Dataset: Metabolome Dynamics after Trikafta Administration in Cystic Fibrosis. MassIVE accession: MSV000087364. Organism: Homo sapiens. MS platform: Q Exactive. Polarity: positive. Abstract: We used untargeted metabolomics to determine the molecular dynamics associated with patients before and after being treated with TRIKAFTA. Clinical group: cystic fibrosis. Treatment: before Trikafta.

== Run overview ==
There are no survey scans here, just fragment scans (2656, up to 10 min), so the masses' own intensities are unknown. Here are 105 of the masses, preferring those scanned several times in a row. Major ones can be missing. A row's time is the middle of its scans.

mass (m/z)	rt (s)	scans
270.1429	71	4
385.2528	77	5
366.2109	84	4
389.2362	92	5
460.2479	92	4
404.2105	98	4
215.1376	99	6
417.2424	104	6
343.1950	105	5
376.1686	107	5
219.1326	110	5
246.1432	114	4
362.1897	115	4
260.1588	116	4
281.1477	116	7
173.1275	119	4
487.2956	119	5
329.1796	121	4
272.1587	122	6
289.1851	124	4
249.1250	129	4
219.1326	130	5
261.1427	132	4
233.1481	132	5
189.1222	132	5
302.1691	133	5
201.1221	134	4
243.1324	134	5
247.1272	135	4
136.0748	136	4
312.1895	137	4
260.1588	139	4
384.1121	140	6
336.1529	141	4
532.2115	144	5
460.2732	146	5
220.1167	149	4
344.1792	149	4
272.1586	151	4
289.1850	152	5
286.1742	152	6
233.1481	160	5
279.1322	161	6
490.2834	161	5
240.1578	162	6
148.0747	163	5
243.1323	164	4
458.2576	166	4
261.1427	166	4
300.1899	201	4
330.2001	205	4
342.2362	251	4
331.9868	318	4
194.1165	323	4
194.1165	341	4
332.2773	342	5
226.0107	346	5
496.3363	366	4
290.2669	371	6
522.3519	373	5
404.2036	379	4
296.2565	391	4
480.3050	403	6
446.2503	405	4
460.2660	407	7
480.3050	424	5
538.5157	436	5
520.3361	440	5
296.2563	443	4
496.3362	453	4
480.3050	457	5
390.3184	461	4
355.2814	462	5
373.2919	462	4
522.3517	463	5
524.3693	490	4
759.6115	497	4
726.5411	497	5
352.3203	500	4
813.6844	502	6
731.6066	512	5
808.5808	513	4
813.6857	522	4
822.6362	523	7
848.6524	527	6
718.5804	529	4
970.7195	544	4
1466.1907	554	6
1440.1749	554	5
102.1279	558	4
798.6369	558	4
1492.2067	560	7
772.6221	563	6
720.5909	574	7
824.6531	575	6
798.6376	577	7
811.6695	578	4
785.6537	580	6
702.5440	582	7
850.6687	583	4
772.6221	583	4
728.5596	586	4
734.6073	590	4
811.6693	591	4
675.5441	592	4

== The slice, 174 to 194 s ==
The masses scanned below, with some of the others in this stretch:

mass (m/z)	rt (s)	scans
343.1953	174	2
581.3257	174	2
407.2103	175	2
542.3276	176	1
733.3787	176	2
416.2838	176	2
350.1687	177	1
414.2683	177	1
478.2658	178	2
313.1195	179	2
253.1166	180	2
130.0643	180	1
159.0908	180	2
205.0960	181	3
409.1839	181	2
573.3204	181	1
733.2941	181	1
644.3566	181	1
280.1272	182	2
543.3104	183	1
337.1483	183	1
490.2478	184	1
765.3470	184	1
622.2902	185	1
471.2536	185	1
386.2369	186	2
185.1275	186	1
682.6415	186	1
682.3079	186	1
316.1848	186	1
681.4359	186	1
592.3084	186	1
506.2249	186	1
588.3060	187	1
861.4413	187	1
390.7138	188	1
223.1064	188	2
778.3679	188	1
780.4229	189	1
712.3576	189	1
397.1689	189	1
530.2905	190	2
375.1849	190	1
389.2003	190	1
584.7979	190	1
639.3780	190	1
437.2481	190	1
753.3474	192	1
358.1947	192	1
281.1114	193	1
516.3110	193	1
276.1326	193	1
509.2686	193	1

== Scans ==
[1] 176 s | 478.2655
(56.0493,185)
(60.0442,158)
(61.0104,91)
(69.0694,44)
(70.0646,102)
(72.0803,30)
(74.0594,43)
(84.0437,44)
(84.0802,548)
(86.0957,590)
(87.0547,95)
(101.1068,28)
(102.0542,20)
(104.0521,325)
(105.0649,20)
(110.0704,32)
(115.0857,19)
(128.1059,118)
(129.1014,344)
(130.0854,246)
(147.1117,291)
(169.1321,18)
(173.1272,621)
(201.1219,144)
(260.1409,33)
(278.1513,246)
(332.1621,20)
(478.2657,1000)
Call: Likely formula C20H39N5O6S ([M+H]+, ion C20H40N5O6S+). Estimated probability 0.85.
Peak assignments: m/z 56.0493 C3H6N+ | m/z 60.0442 C2H6NO+ | m/z 61.0104 C2H5S+ | m/z 69.0694 C5H9+ | m/z 70.0646 C4H8N+ | m/z 72.0803 C4H10N+ | m/z 74.0594 C3H8NO+ | m/z 84.0437 C4H6NO+ | m/z 84.0802 C5H10N+ | m/z 86.0957 C5H12N+ | m/z 87.0547 C3H7N2O+ | m/z 101.1068 C5H13N2+ | m/z 104.0521 C4H10NS+ | m/z 110.0704 C5H8N3+ | m/z 128.1059 C7H14NO+ | m/z 129.1014 C6H13N2O+ | m/z 130.0854 C6H12NO2+ | m/z 147.1117 C6H15N2O2+ | m/z 173.1272 C8H17N2O2+ | m/z 201.1219 C9H17N2O3+ | m/z 278.1513 C11H24N3O3S+ | m/z 478.2657 C20H40N5O6S+ (precursor)
Possible structures for C20H39N5O6S [M+H]+ (probability): 0.06 CCC(C)C(NC(=O)C(N)CO)C(=O)NC(CCSC)C(=O)NC(CCCCN)C(=O)O (in silico) | 0.04 CSCCC(NC(=O)C(CC(C)C)NC(=O)C(N)CO)C(=O)NC(CCCCN)C(=O)O (in silico) | 0.90 something else

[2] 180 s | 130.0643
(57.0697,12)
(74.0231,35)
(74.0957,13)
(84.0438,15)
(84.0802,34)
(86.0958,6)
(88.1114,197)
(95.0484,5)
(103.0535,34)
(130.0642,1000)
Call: Best ion formula, uncertain: C9H8N+. Possibly formed in the source.

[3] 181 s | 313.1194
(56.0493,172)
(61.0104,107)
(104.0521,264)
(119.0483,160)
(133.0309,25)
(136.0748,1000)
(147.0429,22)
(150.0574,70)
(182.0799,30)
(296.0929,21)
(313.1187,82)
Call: Likely Methionyl-tyrosine, CSCCC(N)C(=O)NC(Cc1ccc(O)cc1)C(=O)O or a close isomer (C14H20N2O4S, [M+H]+). Estimated probability 0.74.
Peak assignments: m/z 56.0493 C3H6N+ | m/z 61.0104 C2H5S+ | m/z 104.0521 C4H10NS+ | m/z 119.0483 C8H7O+ (loss of C6H14N2O3S) | m/z 136.0748 C8H10NO+ (loss of C6H11NO3S) | m/z 150.0574 C5H12NO2S+ (loss of C9H9NO2) | m/z 313.1187 C14H21N2O4S+ (precursor)

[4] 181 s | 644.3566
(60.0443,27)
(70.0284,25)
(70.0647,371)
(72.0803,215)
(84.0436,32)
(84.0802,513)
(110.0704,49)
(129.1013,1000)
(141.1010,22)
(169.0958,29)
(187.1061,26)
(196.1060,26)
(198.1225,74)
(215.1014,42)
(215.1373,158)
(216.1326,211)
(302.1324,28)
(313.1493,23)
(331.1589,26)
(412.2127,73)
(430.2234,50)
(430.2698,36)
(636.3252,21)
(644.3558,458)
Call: Best ion formula, uncertain: C28H50N7O10+. Estimated probability 0.56.
Peak assignments: m/z 70.0647 C4H8N+ | m/z 72.0803 C4H10N+ | m/z 84.0802 C5H10N+ | m/z 110.0704 C5H8N3+ | m/z 129.1013 C6H13N2O+ | m/z 198.1225 C9H16N3O2+ | m/z 215.1373 C10H19N2O3+ | m/z 216.1326 C9H18N3O3+ | m/z 430.2234 C13H32N7O9+ | m/z 644.3558 C28H50N7O10+ (precursor)

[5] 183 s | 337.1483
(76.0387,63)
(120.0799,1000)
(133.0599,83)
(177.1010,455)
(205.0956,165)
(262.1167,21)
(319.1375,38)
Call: [M+H]+ of C15H20N4O5; a weak lead is NCC(=O)NC(Cc1ccccc1)C(=O)NCC(=O)NCC(=O)O or something close to it. Estimated probability 0.68. Likely class: Polypeptides.
Peak assignments: m/z 76.0387 C2H6NO2+ | m/z 120.0799 C8H10N+ | m/z 133.0599 C4H9N2O3+ | m/z 177.1010 C10H13N2O+ (loss of C5H8N2O4) | m/z 205.0956 C11H13N2O2+ (loss of C4H8N2O3)

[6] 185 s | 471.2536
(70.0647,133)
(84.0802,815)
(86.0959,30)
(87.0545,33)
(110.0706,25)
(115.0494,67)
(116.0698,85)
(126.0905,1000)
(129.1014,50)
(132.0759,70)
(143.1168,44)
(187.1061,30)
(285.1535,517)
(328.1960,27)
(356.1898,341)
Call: Likely formula C20H34N6O7 ([M+H]+, ion C20H35N6O7+). Estimated probability 0.88.
Peak assignments: m/z 70.0647 C4H8N+ | m/z 84.0802 C5H10N+ | m/z 115.0494 C4H7N2O2+ | m/z 116.0698 C5H10NO2+ | m/z 126.0905 C7H12NO+ | m/z 129.1014 C6H13N2O+ | m/z 132.0759 C4H10N3O2+ | m/z 143.1168 C7H15N2O+ | m/z 285.1535 C12H21N4O4+ (loss of C8H14N2O3) | m/z 356.1898 C15H26N5O5+ (loss of C5H9NO2)

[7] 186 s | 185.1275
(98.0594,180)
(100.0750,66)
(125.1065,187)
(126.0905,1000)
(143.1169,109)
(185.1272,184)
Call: [M+H]+ of C9H16N2O2, probably N-[3-(2-oxopyrrolidin-1-yl)propyl]acetamide, CC(=O)NCCCN1CCCC1=O. Estimated probability 0.77.
Peak assignments: m/z 98.0594 C5H8NO+ (loss of C4H9NO) | m/z 100.0750 C5H10NO+ (loss of C4H7NO) | m/z 125.1065 C7H13N2+ (loss of C2H4O2) | m/z 126.0905 C7H12NO+ (*CCCN1CCCC1=O) | m/z 143.1169 C7H15N2O+ (loss of C2H2O) | m/z 185.1272 C9H17N2O2+ (precursor)
Possible structures for C9H16N2O2 [M+H]+ (probability): 0.77 N-[3-(2-oxopyrrolidin-1-yl)propyl]acetamide, CC(=O)NCCCN1CCCC1=O | 0.23 something else

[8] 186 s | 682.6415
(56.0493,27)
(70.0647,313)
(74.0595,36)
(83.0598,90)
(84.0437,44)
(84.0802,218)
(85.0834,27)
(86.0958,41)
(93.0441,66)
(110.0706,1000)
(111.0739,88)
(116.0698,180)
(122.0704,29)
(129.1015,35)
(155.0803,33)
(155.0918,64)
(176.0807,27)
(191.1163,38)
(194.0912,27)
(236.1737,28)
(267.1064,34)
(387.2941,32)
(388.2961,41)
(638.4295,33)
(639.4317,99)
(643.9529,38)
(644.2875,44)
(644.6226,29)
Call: Small ions: 116.0698 C5H10NO2+, 93.0441 C5H5N2+, 84.0802 C5H10N+, 83.0598 C4H7N2+, 70.0647 C4H8N+.

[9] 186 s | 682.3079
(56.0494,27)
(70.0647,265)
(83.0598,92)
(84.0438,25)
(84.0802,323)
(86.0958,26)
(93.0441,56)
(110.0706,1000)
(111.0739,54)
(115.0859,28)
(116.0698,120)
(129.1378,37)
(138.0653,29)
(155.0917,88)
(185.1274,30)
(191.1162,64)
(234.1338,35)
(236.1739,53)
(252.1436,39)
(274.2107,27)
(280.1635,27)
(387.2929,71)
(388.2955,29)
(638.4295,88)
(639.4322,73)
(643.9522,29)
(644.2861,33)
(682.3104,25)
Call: Ranked ion formulas (unconfirmed): C27H48N5O15+ 0.10. Small ions: 116.0698 C5H10NO2+, 93.0441 C5H5N2+, 84.0802 C5H10N+, 83.0598 C4H7N2+, 70.0647 C4H8N+.

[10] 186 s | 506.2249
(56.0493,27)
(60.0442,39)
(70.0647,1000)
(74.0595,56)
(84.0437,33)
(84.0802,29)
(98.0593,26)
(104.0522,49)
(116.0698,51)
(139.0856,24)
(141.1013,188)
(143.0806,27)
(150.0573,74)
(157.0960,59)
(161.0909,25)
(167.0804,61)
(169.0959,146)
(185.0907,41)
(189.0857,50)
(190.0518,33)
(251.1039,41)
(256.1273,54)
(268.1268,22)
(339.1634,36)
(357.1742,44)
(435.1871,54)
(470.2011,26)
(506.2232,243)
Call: Likely formula C20H35N5O8S ([M+H]+, ion C20H36N5O8S+). Estimated probability 0.86.
Peak assignments: m/z 70.0647 C4H8N+ | m/z 74.0595 C3H8NO+ | m/z 104.0522 C4H10NS+ | m/z 116.0698 C5H10NO2+ | m/z 141.1013 C7H13N2O+ | m/z 150.0573 C5H12NO2S+ | m/z 157.0960 C7H13N2O2+ | m/z 167.0804 C8H11N2O2+ | m/z 169.0959 C8H13N2O2+ | m/z 185.0907 C8H13N2O3+ | m/z 189.0857 C7H13N2O4+ | m/z 256.1273 C11H18N3O4+ | m/z 357.1742 C15H25N4O6+ (loss of C5H11NO2S) | m/z 435.1871 C17H31N4O7S+ (loss of C3H5NO) | m/z 506.2232 C20H36N5O8S+ (precursor)
Possible structures for C20H35N5O8S [M+H]+ (probability): 0.19 CSCCC(NC(=O)C(NC(=O)C(CO)NC(=O)C1CCCN1C(=O)C(C)N)C(C)O)C(=O)O (in silico) | 0.81 something else

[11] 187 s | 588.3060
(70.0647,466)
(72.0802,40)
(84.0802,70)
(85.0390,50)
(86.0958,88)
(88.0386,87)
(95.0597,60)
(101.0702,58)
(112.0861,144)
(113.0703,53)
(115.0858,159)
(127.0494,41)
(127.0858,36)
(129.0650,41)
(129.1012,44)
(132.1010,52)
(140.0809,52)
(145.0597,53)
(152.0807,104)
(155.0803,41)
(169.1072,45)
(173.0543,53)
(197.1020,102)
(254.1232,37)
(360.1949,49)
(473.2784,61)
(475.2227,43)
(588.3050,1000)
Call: Small ions: 173.0543 C6H9N2O4+, 152.0807 C7H10N3O+, 145.0597 C5H9N2O3+, 140.0809 C6H10N3O+, 132.1010 C6H14NO2+, 129.0650 C5H9N2O2+, 127.0858 C6H11N2O+, 127.0494 C5H7N2O2+, 115.0858 C5H11N2O+, 113.0703 C5H9N2O+, 112.0861 C5H10N3+, 101.0702 C4H9N2O+, 95.0597 C5H7N2+, 88.0386 C3H6NO2+, 86.0958 C5H12N+, 85.0390 C3H5N2O+, 84.0802 C5H10N+, 72.0802 C4H10N+, 70.0647 C4H8N+.

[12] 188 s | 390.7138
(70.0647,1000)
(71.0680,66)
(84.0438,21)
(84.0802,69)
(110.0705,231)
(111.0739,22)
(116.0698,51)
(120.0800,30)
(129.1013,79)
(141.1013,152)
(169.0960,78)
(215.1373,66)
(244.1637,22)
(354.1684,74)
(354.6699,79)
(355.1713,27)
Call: Small ions: 169.0960 C8H13N2O2+, 141.1013 C7H13N2O+, 129.1013 C6H13N2O+, 116.0698 C5H10NO2+, 84.0802 C5H10N+, 70.0647 C4H8N+.

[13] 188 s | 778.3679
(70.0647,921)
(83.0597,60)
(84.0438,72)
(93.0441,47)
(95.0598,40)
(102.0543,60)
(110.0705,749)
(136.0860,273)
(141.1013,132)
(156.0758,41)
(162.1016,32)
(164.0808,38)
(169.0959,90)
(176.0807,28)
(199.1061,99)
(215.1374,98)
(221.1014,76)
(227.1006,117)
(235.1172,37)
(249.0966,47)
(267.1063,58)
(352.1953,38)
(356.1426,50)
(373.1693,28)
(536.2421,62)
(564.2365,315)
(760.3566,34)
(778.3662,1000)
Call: Likely formula C34H51N9O12 ([M+H]+, ion C34H52N9O12+). Estimated probability 0.87.
Peak assignments: m/z 70.0647 C4H8N+ | m/z 83.0597 C4H7N2+ | m/z 84.0438 C4H6NO+ | m/z 93.0441 C5H5N2+ | m/z 95.0598 C5H7N2+ | m/z 102.0543 C4H8NO2+ | m/z 110.0705 C5H8N3+ | m/z 136.0860 C7H10N3+ | m/z 141.1013 C7H13N2O+ | m/z 156.0758 C6H10N3O2+ | m/z 164.0808 C8H10N3O+ | m/z 169.0959 C8H13N2O2+ | m/z 199.1061 C9H15N2O3+ | m/z 215.1374 C10H19N2O3+ | m/z 227.1006 C10H15N2O4+ | m/z 249.0966 C11H13N4O3+ | m/z 564.2365 C24H34N7O9+ | m/z 778.3662 C34H52N9O12+ (precursor)

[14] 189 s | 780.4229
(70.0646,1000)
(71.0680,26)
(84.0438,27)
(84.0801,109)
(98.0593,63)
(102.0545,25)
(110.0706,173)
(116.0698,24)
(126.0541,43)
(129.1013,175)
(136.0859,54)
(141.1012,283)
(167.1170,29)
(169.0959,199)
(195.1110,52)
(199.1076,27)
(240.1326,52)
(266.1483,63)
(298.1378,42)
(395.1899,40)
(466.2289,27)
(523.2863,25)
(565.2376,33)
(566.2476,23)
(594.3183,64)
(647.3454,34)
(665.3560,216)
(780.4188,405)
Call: Small ions: 141.1012 C7H13N2O+, 136.0859 C7H10N3+, 129.1013 C6H13N2O+, 84.0801 C5H10N+, 70.0646 C4H8N+.

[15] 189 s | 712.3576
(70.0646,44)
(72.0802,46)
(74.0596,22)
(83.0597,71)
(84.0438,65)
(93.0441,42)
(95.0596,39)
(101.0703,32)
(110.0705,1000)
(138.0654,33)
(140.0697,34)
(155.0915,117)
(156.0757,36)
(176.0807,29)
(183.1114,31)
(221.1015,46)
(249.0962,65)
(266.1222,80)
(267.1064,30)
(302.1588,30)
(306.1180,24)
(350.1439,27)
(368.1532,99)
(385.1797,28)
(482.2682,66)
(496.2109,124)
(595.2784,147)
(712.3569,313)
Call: Ranked ion formulas (unconfirmed): C39H47FN7O5+ 0.77; C30H50N9O11+ 0.13. Top candidate: [M+H]+ of C39H46FN7O5. Assuming C39H47FN7O5+: fragment formulas: 368.1532 C24H19FN3+, 266.1222 C11H16N5O3+, 249.0962 C11H13N4O3+, 221.1015 C10H13N4O2+, 155.0915 C6H11N4O+, 110.0705 C5H8N3+, 93.0441 C5H5N2+, 84.0438 C4H6NO+, 83.0597 C4H7N2+, 72.0802 C4H10N+, 70.0646 C4H8N+.

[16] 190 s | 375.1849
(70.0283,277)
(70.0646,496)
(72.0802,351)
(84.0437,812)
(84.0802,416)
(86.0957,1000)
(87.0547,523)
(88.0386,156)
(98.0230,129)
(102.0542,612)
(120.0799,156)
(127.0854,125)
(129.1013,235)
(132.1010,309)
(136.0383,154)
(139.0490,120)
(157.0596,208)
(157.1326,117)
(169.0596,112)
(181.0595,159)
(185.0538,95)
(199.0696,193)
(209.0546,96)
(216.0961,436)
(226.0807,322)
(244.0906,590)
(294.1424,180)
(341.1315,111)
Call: [M+H]+ of C15H26N4O7; a weak lead is Asn-Glu-Ile, CCC(C)C(NC(=O)C(CCC(=O)O)NC(=O)C(N)CC(N)=O)C(=O)O or something close to it. Estimated probability 0.52.
Peak assignments: m/z 70.0283 C3H4NO+ | m/z 70.0646 C4H8N+ | m/z 72.0802 C4H10N+ | m/z 84.0437 C4H6NO+ | m/z 84.0802 C5H10N+ | m/z 86.0957 C5H12N+ | m/z 87.0547 C3H7N2O+ | m/z 88.0386 C3H6NO2+ | m/z 98.0230 C4H4NO2+ | m/z 102.0542 C4H8NO2+ | m/z 120.0799 C8H10N+ | m/z 127.0854 C6H11N2O+ | m/z 129.1013 C6H13N2O+ | m/z 132.1010 C6H14NO2+ | m/z 136.0383 C7H6NO2+ | m/z 139.0490 C6H7N2O2+ | m/z 157.0596 C6H9N2O3+ | m/z 157.1326 C8H17N2O+ | m/z 169.0596 C7H9N2O3+ | m/z 181.0595 C8H9N2O3+ (loss of C7H18N2O4) | m/z 185.0538 C7H9N2O4+ (loss of C8H18N2O3) | m/z 199.0696 C8H11N2O4+ (loss of C7H16N2O3) | m/z 216.0961 C8H14N3O4+ (loss of C7H13NO3) | m/z 226.0807 C9H12N3O4+ (loss of C6H15NO3) | m/z 244.0906 C9H14N3O5+ (loss of C6H13NO2) | m/z 294.1424 C14H20N3O4+
Possible structures for C15H26N4O7 [M+H]+ (probability): 0.34 Asn-Glu-Ile, CCC(C)C(NC(=O)C(CCC(=O)O)NC(=O)C(N)CC(N)=O)C(=O)O | 0.03 Asn-Glu-Leu, CC(C)CC(NC(=O)C(CCC(=O)O)NC(=O)C(N)CC(N)=O)C(=O)O | 0.63 something else

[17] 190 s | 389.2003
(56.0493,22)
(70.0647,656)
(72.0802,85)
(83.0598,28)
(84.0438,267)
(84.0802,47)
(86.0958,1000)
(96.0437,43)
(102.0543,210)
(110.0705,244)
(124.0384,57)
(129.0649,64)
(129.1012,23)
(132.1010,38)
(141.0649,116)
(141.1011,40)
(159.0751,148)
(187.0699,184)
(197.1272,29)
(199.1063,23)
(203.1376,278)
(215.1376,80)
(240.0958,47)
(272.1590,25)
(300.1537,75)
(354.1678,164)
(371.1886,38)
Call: Likely formula C16H28N4O7 ([M+H]+, ion C16H29N4O7+). A better scan would help confirm this. Estimated probability 0.92.
Peak assignments: m/z 70.0647 C4H8N+ | m/z 72.0802 C4H10N+ | m/z 84.0438 C4H6NO+ | m/z 84.0802 C5H10N+ | m/z 86.0958 C5H12N+ | m/z 96.0437 C5H6NO+ | m/z 102.0543 C4H8NO2+ | m/z 110.0705 C5H8N3+ | m/z 124.0384 C6H6NO2+ | m/z 129.0649 C5H9N2O2+ | m/z 141.0649 C6H9N2O2+ | m/z 141.1011 C7H13N2O+ | m/z 159.0751 C6H11N2O3+ | m/z 187.0699 C7H11N2O4+ | m/z 203.1376 C9H19N2O3+ (loss of C7H10N2O4) | m/z 215.1376 C10H19N2O3+ (loss of C6H10N2O4) | m/z 240.0958 C10H14N3O4+ (loss of C6H15NO3) | m/z 300.1537 C13H22N3O5+ (loss of C3H7NO2)

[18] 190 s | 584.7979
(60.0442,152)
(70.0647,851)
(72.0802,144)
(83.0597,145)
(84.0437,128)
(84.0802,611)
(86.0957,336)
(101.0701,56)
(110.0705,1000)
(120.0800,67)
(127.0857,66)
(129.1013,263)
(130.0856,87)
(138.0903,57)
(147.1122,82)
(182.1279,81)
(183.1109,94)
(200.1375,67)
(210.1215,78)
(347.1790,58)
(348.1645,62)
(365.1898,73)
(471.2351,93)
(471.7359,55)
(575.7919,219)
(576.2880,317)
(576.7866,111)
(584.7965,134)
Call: Small ions: 130.0856 C6H12NO2+, 129.1013 C6H13N2O+, 127.0857 C6H11N2O+, 120.0800 C8H10N+, 101.0701 C4H9N2O+, 86.0957 C5H12N+, 84.0802 C5H10N+, 84.0437 C4H6NO+, 83.0597 C4H7N2+, 72.0802 C4H10N+, 70.0647 C4H8N+, 60.0442 C2H6NO+.

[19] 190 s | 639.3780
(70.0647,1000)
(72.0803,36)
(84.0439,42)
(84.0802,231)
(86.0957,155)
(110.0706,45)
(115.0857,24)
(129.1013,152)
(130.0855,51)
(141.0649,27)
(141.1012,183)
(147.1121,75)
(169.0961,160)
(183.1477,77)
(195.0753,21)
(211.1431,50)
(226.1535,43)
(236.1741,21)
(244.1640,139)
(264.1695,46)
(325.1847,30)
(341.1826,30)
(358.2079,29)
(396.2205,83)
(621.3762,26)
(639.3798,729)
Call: [M+H]+ of C29H50N8O8; a weak lead is CC(C)CC(NC(=O)C1CCCN1C(=O)C(C)N)C(=O)NC(CC(N)=O)C(=O)N1CCCC1C(=O)NC(CCCCN)C(=O)O or something close to it. Estimated probability 0.52.
Peak assignments: m/z 70.0647 C4H8N+ | m/z 84.0439 C4H6NO+ | m/z 84.0802 C5H10N+ | m/z 86.0957 C5H12N+ | m/z 110.0706 C5H8N3+ | m/z 129.1013 C6H13N2O+ | m/z 130.0855 C6H12NO2+ | m/z 141.1012 C7H13N2O+ | m/z 147.1121 C6H15N2O2+ | m/z 169.0961 C8H13N2O2+ | m/z 183.1477 C10H19N2O+ | m/z 211.1431 C11H19N2O2+ | m/z 226.1535 C11H20N3O2+ | m/z 244.1640 C11H22N3O3+ | m/z 264.1695 C14H22N3O2+ | m/z 396.2205 C18H30N5O5+ | m/z 639.3798 C29H51N8O8+ (precursor)
Possible structures for C29H50N8O8 [M+H]+ (probability): 0.35 CC(C)CC(NC(=O)C1CCCN1C(=O)C(C)N)C(=O)NC(CC(N)=O)C(=O)N1CCCC1C(=O)NC(CCCCN)C(=O)O | 0.65 something else

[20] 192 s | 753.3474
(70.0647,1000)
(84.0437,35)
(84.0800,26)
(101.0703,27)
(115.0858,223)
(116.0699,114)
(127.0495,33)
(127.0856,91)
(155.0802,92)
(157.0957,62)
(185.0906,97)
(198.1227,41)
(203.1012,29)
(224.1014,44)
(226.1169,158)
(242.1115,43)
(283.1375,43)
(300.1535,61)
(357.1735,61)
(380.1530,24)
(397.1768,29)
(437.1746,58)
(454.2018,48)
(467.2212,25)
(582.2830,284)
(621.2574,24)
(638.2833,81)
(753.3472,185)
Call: Ranked ion formulas (unconfirmed): C30H53N6O16+ 0.26. Small ions: 116.0699 C5H10NO2+, 115.0858 C5H11N2O+, 70.0647 C4H8N+.

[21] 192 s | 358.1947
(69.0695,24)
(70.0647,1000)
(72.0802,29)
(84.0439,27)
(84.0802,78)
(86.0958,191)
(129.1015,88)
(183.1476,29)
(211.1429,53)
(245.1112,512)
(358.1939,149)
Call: [M+H]+ of C16H27N3O6; a weak lead is Ile-Pro-Glu, CCC(C)C(N)C(=O)N1CCCC1C(=O)NC(CCC(=O)O)C(=O)O or something close to it. Estimated probability 0.53.
Peak assignments: m/z 70.0647 C4H8N+ | m/z 84.0802 C5H10N+ | m/z 86.0958 C5H12N+ | m/z 129.1015 C6H13N2O+ | m/z 211.1429 C11H19N2O2+ (loss of C5H9NO4) | m/z 245.1112 C10H17N2O5+ (loss of C6H11NO) | m/z 358.1939 C16H28N3O6+ (precursor)
Possible structures for C16H27N3O6 [M+H]+ (probability): 0.13 Ile-Pro-Glu, CCC(C)C(N)C(=O)N1CCCC1C(=O)NC(CCC(=O)O)C(=O)O | 0.10 Leu-Pro-Glu, CC(C)CC(N)C(=O)N1CCCC1C(=O)NC(CCC(=O)O)C(=O)O | 0.77 something else

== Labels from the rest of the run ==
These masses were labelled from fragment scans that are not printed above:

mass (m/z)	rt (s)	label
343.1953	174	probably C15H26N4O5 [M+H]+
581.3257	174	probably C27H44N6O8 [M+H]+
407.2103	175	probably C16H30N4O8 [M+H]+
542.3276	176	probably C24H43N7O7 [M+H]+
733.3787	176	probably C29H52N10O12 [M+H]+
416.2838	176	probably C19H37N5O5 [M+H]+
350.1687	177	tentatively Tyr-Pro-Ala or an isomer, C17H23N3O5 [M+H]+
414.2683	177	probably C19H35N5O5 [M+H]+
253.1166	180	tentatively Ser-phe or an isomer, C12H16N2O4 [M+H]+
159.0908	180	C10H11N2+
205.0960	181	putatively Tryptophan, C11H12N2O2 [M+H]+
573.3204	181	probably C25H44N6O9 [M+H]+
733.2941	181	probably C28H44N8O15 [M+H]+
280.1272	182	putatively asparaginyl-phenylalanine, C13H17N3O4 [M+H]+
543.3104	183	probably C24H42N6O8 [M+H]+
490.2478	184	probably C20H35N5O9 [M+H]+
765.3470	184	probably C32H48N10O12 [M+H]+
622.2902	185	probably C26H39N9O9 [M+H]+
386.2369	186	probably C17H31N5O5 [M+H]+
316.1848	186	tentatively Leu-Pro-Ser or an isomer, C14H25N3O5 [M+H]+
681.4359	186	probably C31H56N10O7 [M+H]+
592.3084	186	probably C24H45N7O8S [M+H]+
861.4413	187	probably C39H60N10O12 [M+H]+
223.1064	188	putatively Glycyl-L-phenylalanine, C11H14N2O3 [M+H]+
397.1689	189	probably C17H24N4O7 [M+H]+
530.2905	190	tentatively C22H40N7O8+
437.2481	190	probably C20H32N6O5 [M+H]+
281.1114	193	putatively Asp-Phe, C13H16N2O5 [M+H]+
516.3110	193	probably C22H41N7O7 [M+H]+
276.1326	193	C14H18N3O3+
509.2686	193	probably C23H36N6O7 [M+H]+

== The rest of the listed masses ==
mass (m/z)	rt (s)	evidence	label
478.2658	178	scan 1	probably C20H39N5O6S [M+H]+
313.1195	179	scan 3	likely Methionyl-tyrosine or an isomer, C14H20N2O4S [M+H]+
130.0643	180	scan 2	tentatively C9H8N+
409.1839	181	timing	probably [2M+H]+ of the molecule that gives 205.0960 (putatively Tryptophan)
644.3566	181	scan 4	tentatively C28H50N7O10+
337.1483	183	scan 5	tentatively NCC(=O)NC(Cc1ccccc1)C(=O)NCC(=O)NCC(=O)O or an isomer, C15H20N4O5 [M+H]+
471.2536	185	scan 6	probably C20H34N6O7 [M+H]+
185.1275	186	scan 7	likely N-[3-(2-oxopyrrolidin-1-yl)propyl]acetamide, C9H16N2O2 [M+H]+
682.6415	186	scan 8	unknown
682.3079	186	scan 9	unknown
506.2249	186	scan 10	probably C20H35N5O8S [M+H]+
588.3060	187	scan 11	unknown
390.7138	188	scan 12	unknown
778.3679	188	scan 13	probably C34H51N9O12 [M+H]+
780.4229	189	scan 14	unknown
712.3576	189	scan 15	unknown
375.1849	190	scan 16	tentatively Asn-Glu-Ile or an isomer, C15H26N4O7 [M+H]+
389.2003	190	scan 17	probably C16H28N4O7 [M+H]+
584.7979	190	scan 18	unknown
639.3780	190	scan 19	tentatively CC(C)CC(NC(=O)C1CCCN1C(=O)C(C)N)C(=O)NC(CC(N)=O)C(=O)N1CCCC1C(=O)NC(CCCCN)C(=O)O or an isomer, C29H50N8O8 [M+H]+
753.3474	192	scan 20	unknown
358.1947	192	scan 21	tentatively Ile-Pro-Glu or an isomer, C16H27N3O6 [M+H]+

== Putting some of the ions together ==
- At 181 s, 2 masses probably come from one molecule, putatively Tryptophan (C11H12N2O2): 205.0960 [M+H]+ and 409.1839 [2M+H]+.